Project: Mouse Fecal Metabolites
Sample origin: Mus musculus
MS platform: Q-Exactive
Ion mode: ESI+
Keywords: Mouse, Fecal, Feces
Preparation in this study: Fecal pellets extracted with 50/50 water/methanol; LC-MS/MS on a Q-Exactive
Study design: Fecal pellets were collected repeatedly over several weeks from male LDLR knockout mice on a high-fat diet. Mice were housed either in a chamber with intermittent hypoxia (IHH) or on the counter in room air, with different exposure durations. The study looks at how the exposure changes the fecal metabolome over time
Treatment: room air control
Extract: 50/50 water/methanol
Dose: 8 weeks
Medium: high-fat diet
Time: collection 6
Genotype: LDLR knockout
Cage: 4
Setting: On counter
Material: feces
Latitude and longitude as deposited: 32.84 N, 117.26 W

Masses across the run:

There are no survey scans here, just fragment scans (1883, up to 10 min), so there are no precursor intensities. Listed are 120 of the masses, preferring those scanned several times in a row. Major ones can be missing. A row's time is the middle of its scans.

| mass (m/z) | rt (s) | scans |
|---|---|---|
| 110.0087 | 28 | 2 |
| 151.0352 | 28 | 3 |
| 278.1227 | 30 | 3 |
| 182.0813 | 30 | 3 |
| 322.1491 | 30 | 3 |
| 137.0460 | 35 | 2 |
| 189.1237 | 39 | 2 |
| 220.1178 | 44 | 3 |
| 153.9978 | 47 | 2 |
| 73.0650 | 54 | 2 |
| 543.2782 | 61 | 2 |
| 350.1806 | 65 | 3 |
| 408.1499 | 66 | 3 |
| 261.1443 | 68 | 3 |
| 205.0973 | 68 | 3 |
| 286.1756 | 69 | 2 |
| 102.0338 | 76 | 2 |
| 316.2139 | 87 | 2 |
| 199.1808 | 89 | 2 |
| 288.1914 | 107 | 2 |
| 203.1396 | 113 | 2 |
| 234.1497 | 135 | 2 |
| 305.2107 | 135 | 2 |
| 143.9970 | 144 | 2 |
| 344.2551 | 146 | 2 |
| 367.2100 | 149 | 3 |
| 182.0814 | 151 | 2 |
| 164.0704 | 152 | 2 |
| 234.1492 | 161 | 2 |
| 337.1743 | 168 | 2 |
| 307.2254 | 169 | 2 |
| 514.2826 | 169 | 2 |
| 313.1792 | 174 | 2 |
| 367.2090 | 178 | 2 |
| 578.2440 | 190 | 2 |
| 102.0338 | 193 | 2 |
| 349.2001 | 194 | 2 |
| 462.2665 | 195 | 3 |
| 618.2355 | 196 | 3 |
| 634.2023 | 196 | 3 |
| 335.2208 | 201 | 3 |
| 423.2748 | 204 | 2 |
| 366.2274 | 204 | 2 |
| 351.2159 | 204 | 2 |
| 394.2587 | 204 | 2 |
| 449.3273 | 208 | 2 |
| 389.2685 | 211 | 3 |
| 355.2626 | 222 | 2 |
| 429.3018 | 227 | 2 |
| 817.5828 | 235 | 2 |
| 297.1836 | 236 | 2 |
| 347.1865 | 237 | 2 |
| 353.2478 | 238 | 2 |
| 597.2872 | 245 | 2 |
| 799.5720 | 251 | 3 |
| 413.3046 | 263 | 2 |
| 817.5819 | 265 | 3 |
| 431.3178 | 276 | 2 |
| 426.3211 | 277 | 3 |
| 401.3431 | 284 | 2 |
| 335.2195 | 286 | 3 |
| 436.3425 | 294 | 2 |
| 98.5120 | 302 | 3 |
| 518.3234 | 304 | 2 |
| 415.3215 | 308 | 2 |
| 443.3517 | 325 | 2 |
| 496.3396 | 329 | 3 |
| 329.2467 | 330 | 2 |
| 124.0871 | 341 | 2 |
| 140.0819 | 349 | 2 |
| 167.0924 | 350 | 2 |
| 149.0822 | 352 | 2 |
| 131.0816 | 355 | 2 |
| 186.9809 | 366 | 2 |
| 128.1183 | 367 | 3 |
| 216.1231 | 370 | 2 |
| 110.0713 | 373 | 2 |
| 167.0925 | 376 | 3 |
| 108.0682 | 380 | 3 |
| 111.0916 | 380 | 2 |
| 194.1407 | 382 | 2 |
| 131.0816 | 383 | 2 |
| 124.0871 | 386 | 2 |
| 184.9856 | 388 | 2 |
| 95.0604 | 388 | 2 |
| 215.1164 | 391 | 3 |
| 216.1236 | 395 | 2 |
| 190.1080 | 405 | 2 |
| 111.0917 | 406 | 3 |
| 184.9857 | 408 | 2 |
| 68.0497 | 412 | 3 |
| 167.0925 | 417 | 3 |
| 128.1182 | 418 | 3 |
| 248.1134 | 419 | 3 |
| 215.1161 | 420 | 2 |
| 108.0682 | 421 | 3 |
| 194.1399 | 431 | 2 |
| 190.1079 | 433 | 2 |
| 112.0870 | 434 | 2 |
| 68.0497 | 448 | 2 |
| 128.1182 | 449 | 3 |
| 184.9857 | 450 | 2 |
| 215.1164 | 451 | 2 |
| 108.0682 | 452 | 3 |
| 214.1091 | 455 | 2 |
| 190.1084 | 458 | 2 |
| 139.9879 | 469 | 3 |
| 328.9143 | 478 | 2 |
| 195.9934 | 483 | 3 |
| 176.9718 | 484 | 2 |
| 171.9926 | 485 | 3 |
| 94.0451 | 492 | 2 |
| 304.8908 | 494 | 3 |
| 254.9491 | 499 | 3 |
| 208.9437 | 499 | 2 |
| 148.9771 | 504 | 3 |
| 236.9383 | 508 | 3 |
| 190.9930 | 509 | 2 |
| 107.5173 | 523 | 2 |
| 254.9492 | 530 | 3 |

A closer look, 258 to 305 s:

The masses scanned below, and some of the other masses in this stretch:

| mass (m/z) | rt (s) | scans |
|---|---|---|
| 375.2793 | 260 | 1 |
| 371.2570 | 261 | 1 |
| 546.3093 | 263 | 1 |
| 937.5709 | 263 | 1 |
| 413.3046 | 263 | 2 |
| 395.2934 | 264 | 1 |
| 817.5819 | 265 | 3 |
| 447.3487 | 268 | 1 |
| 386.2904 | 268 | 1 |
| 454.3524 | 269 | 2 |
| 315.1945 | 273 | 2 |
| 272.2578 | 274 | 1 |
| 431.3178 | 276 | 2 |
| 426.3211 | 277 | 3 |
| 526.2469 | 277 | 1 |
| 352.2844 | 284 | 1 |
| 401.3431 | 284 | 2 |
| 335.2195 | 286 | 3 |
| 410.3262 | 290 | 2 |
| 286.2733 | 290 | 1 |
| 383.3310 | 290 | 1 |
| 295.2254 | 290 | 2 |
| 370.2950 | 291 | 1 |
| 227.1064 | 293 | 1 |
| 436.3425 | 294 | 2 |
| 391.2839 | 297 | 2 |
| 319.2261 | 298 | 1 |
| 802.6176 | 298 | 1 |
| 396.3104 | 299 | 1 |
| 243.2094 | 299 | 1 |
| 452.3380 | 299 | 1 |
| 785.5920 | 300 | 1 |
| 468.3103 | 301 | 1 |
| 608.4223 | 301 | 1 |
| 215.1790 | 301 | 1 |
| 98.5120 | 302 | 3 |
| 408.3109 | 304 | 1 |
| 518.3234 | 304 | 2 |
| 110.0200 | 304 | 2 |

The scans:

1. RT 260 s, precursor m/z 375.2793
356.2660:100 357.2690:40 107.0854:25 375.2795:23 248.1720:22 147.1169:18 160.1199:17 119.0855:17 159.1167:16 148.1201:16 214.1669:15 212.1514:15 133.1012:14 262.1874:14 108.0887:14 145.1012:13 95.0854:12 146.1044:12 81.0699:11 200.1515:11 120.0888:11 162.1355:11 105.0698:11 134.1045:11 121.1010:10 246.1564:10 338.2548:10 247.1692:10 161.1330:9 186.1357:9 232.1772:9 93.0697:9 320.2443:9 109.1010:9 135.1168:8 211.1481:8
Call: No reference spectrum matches. No formula scored well. Small ions: 161.1330 C12H17+, 159.1167 C12H15+, 147.1169 C11H15+, 145.1012 C11H13+, 135.1168 C10H15+, 133.1012 C10H13+, 121.1010 C9H13+, 119.0855 C9H11+, 109.1010 C8H13+, 107.0854 C8H11+, 105.0698 C8H9+, 95.0854 C7H11+, 93.0697 C7H9+, 81.0699 C6H9+.

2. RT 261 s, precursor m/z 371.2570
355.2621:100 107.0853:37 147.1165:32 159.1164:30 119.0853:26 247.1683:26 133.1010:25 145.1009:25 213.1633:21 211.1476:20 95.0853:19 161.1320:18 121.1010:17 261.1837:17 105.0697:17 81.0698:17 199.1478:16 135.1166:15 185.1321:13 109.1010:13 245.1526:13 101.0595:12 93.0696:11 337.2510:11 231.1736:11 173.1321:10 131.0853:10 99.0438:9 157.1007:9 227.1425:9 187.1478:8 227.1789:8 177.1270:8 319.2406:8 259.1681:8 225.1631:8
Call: Composition C24H35O3+; not identified further. (p = 1.00).
Peak assignments:
  261.1837: C17H25O2+
  259.1681: C17H23O2+
  247.1683: C16H23O2+
  245.1526: C16H21O2+
  231.1736: C16H23O+
  227.1789: C17H23+
  227.1425: C16H19O+
  225.1631: C17H21+
  213.1633: C16H21+
  211.1476: C16H19+
  199.1478: C15H19+
  187.1478: C14H19+
  185.1321: C14H17+
  177.1270: C12H17O+
  173.1321: C13H17+
  161.1320: C12H17+
  159.1164: C12H15+
  157.1007: C12H13+
  147.1165: C11H15+
  145.1009: C11H13+
  135.1166: C10H15+
  133.1010: C10H13+
  131.0853: C10H11+
  121.1010: C9H13+
  119.0853: C9H11+
  109.1010: C8H13+
  107.0853: C8H11+
  105.0697: C8H9+
  101.0595: C5H9O2+
  99.0438: C5H7O2+
  95.0853: C7H11+
  93.0696: C7H9+
  81.0698: C6H9+

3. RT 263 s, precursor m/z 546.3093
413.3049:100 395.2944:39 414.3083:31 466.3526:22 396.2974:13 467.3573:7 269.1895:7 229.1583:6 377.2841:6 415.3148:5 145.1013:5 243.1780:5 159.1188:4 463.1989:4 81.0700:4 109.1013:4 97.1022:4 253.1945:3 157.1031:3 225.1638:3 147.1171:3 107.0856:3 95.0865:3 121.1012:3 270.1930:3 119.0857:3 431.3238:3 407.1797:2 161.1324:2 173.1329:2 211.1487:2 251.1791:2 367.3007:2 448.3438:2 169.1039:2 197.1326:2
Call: Composition C27H48NO8S+; not identified further.

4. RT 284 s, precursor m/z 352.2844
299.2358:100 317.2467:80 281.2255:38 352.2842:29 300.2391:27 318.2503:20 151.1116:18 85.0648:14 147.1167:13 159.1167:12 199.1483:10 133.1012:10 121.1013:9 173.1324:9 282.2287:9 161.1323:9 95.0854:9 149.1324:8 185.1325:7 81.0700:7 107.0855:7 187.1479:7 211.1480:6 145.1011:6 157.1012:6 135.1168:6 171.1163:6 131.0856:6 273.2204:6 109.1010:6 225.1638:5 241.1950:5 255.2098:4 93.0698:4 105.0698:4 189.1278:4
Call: Level 3: related to the [M+NH4]+ ion of cholestan-6-oxo-3,5-diol (LMST01010126), CC(C)CCCC(C)C1CCC2C3CC(=O)C4(O)CC(O)CCC4(C)C3CCC12C, with -C6H12 (-84.0939 Da). That gives C21H34O3 ([M+NH4]+). The scaffold is a hypothesis.
Peak assignments:
  352.2842: C21H38NO3+ precursor
  317.2467: C21H33O2+
  299.2358: C21H31O+
  281.2255: C21H29+
  255.2098: C19H27+
  241.1950: C18H25+
  189.1278: C13H17O+
  185.1325: C14H17+
  171.1163: C13H15+
  161.1323: C12H17+
  159.1167: C12H15+
  157.1012: C12H13+
  147.1167: C11H15+
  145.1011: C11H13+
  135.1168: C10H15+
  131.0856: C10H11+
  121.1013: C9H13+
  109.1010: C8H13+
  105.0698: C8H9+
  95.0854: C7H11+
  85.0648: C5H9O+
  81.0700: C6H9+

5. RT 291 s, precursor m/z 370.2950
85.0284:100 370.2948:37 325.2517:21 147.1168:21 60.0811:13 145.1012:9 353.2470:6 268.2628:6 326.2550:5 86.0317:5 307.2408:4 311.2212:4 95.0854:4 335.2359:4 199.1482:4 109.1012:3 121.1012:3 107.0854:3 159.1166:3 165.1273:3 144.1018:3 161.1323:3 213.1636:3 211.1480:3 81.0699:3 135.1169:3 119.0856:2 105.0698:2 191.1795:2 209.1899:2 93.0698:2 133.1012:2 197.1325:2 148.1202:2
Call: Lipid: CAR 14:1 (C21H39NO4, [M+H]+).
Peak assignments:
  370.2948: C21H40NO4+ precursor
  311.2212: C18H31O4+
  268.2628: C17H34NO+
  147.1168: C11H15+
  145.1012: C11H13+
  85.0284: C4H5O2+
  60.0811: C3H10N+

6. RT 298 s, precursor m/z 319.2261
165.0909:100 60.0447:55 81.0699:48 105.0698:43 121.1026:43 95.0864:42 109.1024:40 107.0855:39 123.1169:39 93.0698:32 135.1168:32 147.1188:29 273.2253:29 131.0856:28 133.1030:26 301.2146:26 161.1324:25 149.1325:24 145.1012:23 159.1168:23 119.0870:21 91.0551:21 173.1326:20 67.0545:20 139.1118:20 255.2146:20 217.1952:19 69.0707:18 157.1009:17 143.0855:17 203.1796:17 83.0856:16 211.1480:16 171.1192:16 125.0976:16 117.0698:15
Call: Composition C20H31O3+; not identified further. (p = 1.00).
Ranked candidates:
  0.10 C=C1CCC2C(C)(C(=O)O)CCCC2(C)C1CCC(=CCO)CO as [M+H-H2O]+
  0.09 CC1(C=O)CCCC2(C)C1CCC13CC(CCC12)C(C(=O)O)C3 as [M+H]+
  0.06 Steviol, C=C1CC23CCC4C(C)(C(=O)O)CCCC4(C)C2CCC1(O)C3 as [M+H]+
  0.03 3-Oxokauran-17-oic acid, CC1(C)C(=O)CCC2(C)C3CCC4CC3(CCC12)CC4C(=O)O as [M+H]+
  0.72 not listed
Peak assignments:
  301.2146: C20H29O2+
  217.1952: C16H25+
  203.1796: C15H23+
  173.1326: C13H17+
  165.0909: C10H13O2+
  161.1324: C12H17+
  159.1168: C12H15+
  157.1009: C12H13+
  149.1325: C11H17+
  145.1012: C11H13+
  143.0855: C11H11+
  139.1118: C9H15O+
  135.1168: C10H15+
  131.0856: C10H11+
  123.1169: C9H15+
  117.0698: C9H9+
  109.1024: C8H13+
  107.0855: C8H11+
  105.0698: C8H9+
  95.0864: C7H11+
  93.0698: C7H9+
  91.0551: C7H7+
  83.0856: C6H11+
  81.0699: C6H9+
  69.0707: C5H9+
  67.0545: C5H7+

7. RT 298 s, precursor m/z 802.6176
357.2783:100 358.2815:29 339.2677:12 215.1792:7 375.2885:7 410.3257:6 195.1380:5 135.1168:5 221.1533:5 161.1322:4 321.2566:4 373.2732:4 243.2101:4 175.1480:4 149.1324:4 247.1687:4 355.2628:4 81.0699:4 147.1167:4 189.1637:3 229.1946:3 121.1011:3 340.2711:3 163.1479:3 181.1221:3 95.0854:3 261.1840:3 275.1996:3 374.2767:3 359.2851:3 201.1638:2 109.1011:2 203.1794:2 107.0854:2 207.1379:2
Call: Composition C48H84NO8+; not identified further. This ion alone may not settle the call. (p = 0.98).
Peak assignments:
  410.3257: C24H44NO4+
  375.2885: C24H39O3+
  373.2732: C24H37O3+
  357.2783: C24H37O2+
  339.2677: C24H35O+
  321.2566: C24H33+
  243.2101: C18H27+
  221.1533: C14H21O2+
  215.1792: C16H23+
  195.1380: C12H19O2+
  175.1480: C13H19+
  161.1322: C12H17+
  149.1324: C11H17+
  135.1168: C10H15+

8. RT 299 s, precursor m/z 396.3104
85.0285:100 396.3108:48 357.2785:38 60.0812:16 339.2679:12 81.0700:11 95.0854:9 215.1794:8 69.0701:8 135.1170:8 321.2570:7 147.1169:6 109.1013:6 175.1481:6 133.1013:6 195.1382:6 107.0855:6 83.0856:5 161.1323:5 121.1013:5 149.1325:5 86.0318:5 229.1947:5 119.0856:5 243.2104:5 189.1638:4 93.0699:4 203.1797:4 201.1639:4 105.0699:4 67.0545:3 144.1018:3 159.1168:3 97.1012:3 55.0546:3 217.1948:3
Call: Composition C23H42NO4+; not identified further. (p = 1.00). Class: Fatty Acyls.
Peak assignments:
  396.3108: C23H42NO4+ precursor
  215.1794: C16H23+
  195.1382: C12H19O2+
  189.1638: C14H21+
  175.1481: C13H19+
  161.1323: C12H17+
  149.1325: C11H17+
  147.1169: C11H15+
  135.1170: C10H15+
  133.1013: C10H13+
  121.1013: C9H13+
  119.0856: C9H11+
  109.1013: C8H13+
  107.0855: C8H11+
  95.0854: C7H11+
  85.0285: C4H5O2+
  83.0856: C6H11+
  81.0700: C6H9+
  69.0701: C5H9+
  60.0812: C3H10N+

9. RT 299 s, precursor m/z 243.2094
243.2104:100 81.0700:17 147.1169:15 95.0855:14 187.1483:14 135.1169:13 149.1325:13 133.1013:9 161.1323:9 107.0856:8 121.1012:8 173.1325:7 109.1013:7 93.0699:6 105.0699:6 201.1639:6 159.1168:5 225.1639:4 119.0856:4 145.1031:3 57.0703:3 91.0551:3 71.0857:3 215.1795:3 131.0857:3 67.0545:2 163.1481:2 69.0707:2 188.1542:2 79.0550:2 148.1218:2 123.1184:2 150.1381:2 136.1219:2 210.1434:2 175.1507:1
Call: Composition C18H27+; not identified further. (p = 1.00).
Peak assignments:
  243.2104: C18H27+ precursor
  215.1795: C16H23+
  201.1639: C15H21+
  187.1483: C14H19+
  173.1325: C13H17+
  163.1481: C12H19+
  161.1323: C12H17+
  159.1168: C12H15+
  149.1325: C11H17+
  147.1169: C11H15+
  135.1169: C10H15+
  133.1013: C10H13+
  131.0857: C10H11+
  121.1012: C9H13+
  119.0856: C9H11+
  109.1013: C8H13+
  107.0856: C8H11+
  105.0699: C8H9+
  95.0855: C7H11+
  93.0699: C7H9+
  91.0551: C7H7+
  81.0700: C6H9+
  79.0550: C6H7+
  71.0857: C5H11+
  69.0707: C5H9+
  67.0545: C5H7+
  57.0703: C4H9+

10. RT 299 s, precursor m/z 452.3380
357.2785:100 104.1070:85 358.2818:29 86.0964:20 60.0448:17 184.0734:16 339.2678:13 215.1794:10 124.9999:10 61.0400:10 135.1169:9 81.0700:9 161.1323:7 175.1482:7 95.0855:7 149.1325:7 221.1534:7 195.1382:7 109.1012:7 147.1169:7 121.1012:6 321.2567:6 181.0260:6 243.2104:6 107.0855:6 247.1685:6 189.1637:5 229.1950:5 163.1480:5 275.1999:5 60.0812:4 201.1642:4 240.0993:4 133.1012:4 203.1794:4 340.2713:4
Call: Composition C26H46NO5+; not identified further. (p = 0.99).
Peak assignments:
  357.2785: C24H37O2+
  339.2678: C24H35O+
  321.2567: C24H33+
  275.1999: C18H27O2+
  247.1685: C16H23O2+
  243.2104: C18H27+
  229.1950: C17H25+
  221.1534: C14H21O2+
  215.1794: C16H23+
  201.1642: C15H21+
  195.1382: C12H19O2+
  189.1637: C14H21+
  175.1482: C13H19+
  163.1480: C12H19+
  161.1323: C12H17+
  149.1325: C11H17+
  147.1169: C11H15+
  135.1169: C10H15+
  121.1012: C9H13+
  109.1012: C8H13+
  107.0855: C8H11+
  95.0855: C7H11+
  81.0700: C6H9+

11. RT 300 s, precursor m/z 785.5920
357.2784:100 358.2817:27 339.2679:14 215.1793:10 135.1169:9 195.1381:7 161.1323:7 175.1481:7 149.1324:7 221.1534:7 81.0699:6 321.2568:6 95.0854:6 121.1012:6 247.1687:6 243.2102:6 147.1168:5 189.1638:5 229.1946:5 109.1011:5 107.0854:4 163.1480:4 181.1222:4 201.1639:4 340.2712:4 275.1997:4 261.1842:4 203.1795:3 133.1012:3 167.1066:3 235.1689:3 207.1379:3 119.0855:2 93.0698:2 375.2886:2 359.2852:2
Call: Composition C48H81O8+; not identified further. (p = 1.00).
Ranked candidates for C24H40O4 [2M+H]+:
  0.07 ChenoDeoxyCholic acid, CC(CCC(=O)O)C1CCC2C3C(O)CC4CC(O)CCC4(C)C3CCC12C
  0.06 Deoxycholic acid, CC(CCC(=O)O)C1CCC2C3CCC4CC(O)CCC4(C)C3CC(O)C12C
  0.06 Hyodeoxycholic acid, CC(CCC(=O)O)C1CCC2C3CC(O)C4CC(O)CCC4(C)C3CCC12C
  0.03 CC(CCC(=O)O)C1CCC2C3CCC4CC(O)CCC4(C)C3C(O)CC12C
  0.03 1beta,3alpha-Dihydroxy-5beta-cholan-24-oic Acid, CC(CCC(=O)O)C1CCC2C3CCC4CC(O)CC(O)C4(C)C3CCC12C
  0.75 not listed
Peak assignments:
  357.2784: C24H37O2+
  339.2679: C24H35O+
  321.2568: C24H33+
  247.1687: C16H23O2+
  243.2102: C18H27+
  229.1946: C17H25+
  221.1534: C14H21O2+
  215.1793: C16H23+
  201.1639: C15H21+
  195.1381: C12H19O2+
  189.1638: C14H21+
  181.1222: C11H17O2+
  175.1481: C13H19+
  163.1480: C12H19+
  161.1323: C12H17+
  149.1324: C11H17+
  147.1168: C11H15+
  135.1169: C10H15+
  121.1012: C9H13+
  109.1011: C8H13+
  107.0854: C8H11+
  95.0854: C7H11+
  81.0699: C6H9+

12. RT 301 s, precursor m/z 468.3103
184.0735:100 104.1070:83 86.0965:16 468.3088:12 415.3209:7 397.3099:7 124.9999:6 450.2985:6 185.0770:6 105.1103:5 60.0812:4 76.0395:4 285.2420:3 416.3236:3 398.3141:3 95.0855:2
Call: lysophosphatidylcholine; LPC 14:0; C22H46NO7P; [M+H]+. Branching and the place of the chain on the backbone are not determined.
Peak assignments:
  468.3088: C22H47NO7P+ precursor
  450.2985: C22H45NO6P+
  397.3099: C20H46O5P+
  184.0735: C5H15NO4P+
  124.9999: C2H6O4P+
  104.1070: C5H14NO+
  86.0965: C5H12N+
  76.0395: C2H6NO2+
  60.0812: C3H10N+

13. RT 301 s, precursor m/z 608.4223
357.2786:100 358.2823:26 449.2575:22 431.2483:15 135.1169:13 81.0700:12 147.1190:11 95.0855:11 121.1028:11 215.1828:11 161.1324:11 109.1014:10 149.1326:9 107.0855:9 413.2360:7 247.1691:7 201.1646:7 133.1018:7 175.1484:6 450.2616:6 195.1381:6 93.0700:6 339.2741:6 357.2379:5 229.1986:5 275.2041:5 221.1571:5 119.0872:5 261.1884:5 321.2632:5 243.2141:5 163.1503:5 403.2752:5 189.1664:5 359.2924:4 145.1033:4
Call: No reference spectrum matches. No formula scored well. Small ions: 161.1324 C12H17+, 149.1326 C11H17+, 135.1169 C10H15+, 133.1018 C10H13+, 109.1014 C8H13+, 107.0855 C8H11+, 95.0855 C7H11+, 93.0700 C7H9+, 81.0700 C6H9+.

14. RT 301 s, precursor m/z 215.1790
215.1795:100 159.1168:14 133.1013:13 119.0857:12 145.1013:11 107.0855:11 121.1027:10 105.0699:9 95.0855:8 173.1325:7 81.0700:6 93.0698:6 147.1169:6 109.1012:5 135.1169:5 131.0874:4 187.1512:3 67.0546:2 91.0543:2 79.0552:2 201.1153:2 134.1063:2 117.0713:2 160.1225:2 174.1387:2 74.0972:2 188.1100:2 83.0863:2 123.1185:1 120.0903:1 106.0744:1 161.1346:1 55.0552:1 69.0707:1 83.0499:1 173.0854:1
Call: Composition C16H23+; not identified further. Possibly formed in the source. (p = 1.00).
Peak assignments:
  215.1795: C16H23+ precursor
  173.1325: C13H17+
  159.1168: C12H15+
  147.1169: C11H15+
  145.1013: C11H13+
  135.1169: C10H15+
  133.1013: C10H13+
  119.0857: C9H11+
  109.1012: C8H13+
  107.0855: C8H11+
  105.0699: C8H9+
  95.0855: C7H11+
  93.0698: C7H9+
  91.0543: C7H7+
  83.0863: C6H11+
  81.0700: C6H9+
  79.0552: C6H7+
  69.0707: C5H9+
  67.0546: C5H7+
  55.0552: C4H7+

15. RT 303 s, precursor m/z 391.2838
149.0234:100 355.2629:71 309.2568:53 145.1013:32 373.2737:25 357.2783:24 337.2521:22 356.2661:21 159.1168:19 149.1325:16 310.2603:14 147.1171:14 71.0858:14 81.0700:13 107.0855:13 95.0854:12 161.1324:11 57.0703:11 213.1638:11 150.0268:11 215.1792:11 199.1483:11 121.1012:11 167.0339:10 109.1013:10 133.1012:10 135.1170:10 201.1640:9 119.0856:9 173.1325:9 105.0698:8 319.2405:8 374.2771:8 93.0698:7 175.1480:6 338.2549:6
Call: Composition C24H39O4+; not identified further. (p = 1.00).
Peak assignments:
  373.2737: C24H37O3+
  355.2629: C24H35O2+
  337.2521: C24H33O+
  319.2405: C24H31+
  309.2568: C23H33+
  215.1792: C16H23+
  213.1638: C16H21+
  201.1640: C15H21+
  199.1483: C15H19+
  175.1480: C13H19+
  173.1325: C13H17+
  167.0339: C8H7O4+
  161.1324: C12H17+
  159.1168: C12H15+
  149.1325: C11H17+
  149.0234: C8H5O3+
  147.1171: C11H15+
  145.1013: C11H13+
  135.1170: C10H15+
  133.1012: C10H13+
  121.1012: C9H13+
  119.0856: C9H11+
  109.1013: C8H13+
  107.0855: C8H11+
  105.0698: C8H9+
  95.0854: C7H11+
  93.0698: C7H9+
  81.0700: C6H9+
  71.0858: C5H11+
  57.0703: C4H9+

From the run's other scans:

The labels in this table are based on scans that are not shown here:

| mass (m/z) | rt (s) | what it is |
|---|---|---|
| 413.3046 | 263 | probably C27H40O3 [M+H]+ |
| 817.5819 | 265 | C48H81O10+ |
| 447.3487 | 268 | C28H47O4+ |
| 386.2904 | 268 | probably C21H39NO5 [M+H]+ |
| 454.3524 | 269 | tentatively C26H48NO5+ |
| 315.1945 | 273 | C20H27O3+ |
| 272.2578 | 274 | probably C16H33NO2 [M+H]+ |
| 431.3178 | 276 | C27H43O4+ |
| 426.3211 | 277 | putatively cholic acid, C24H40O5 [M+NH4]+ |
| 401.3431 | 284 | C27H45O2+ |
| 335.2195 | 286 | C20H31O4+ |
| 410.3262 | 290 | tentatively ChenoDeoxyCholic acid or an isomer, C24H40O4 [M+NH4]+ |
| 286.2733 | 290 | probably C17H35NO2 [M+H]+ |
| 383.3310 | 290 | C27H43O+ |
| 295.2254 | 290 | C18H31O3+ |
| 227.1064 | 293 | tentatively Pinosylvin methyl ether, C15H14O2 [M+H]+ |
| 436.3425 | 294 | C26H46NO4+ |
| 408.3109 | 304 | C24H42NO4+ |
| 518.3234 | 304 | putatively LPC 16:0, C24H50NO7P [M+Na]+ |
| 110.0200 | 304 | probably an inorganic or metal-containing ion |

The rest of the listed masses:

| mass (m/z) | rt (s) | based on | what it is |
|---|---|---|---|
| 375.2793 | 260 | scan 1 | unlabelled |
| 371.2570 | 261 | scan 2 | C24H35O3+ |
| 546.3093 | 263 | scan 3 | probably C27H48NO8S+ |
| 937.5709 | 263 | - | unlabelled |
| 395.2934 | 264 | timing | probably [M+H-H2O]+ of the molecule that gives 413.3046 (C27H40O3) |
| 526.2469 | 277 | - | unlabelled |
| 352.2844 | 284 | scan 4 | probably C21H34O3 [M+NH4]+ |
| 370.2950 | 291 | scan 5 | CAR 14:1, C21H39NO4 [M+H]+ |
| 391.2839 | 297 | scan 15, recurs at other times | C24H39O4+ (perhaps background, or a peak's tail) |
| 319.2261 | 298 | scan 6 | C20H31O3+ |
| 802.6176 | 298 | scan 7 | probably C48H84NO8+ |
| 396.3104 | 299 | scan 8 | C23H42NO4+ |
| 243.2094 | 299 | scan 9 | C18H27+ |
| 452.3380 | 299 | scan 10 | C26H46NO5+ |
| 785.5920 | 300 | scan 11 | C48H81O8+ |
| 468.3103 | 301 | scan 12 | LPC 14:0, C22H46NO7P [M+H]+ |
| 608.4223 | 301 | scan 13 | unlabelled |
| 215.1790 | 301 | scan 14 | C16H23+ |
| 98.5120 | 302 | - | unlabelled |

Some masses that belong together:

- At 263 s, 2 masses probably come from one molecule, C27H40O3: 413.3046 [M+H]+ and 395.2934 [M+H-H2O]+.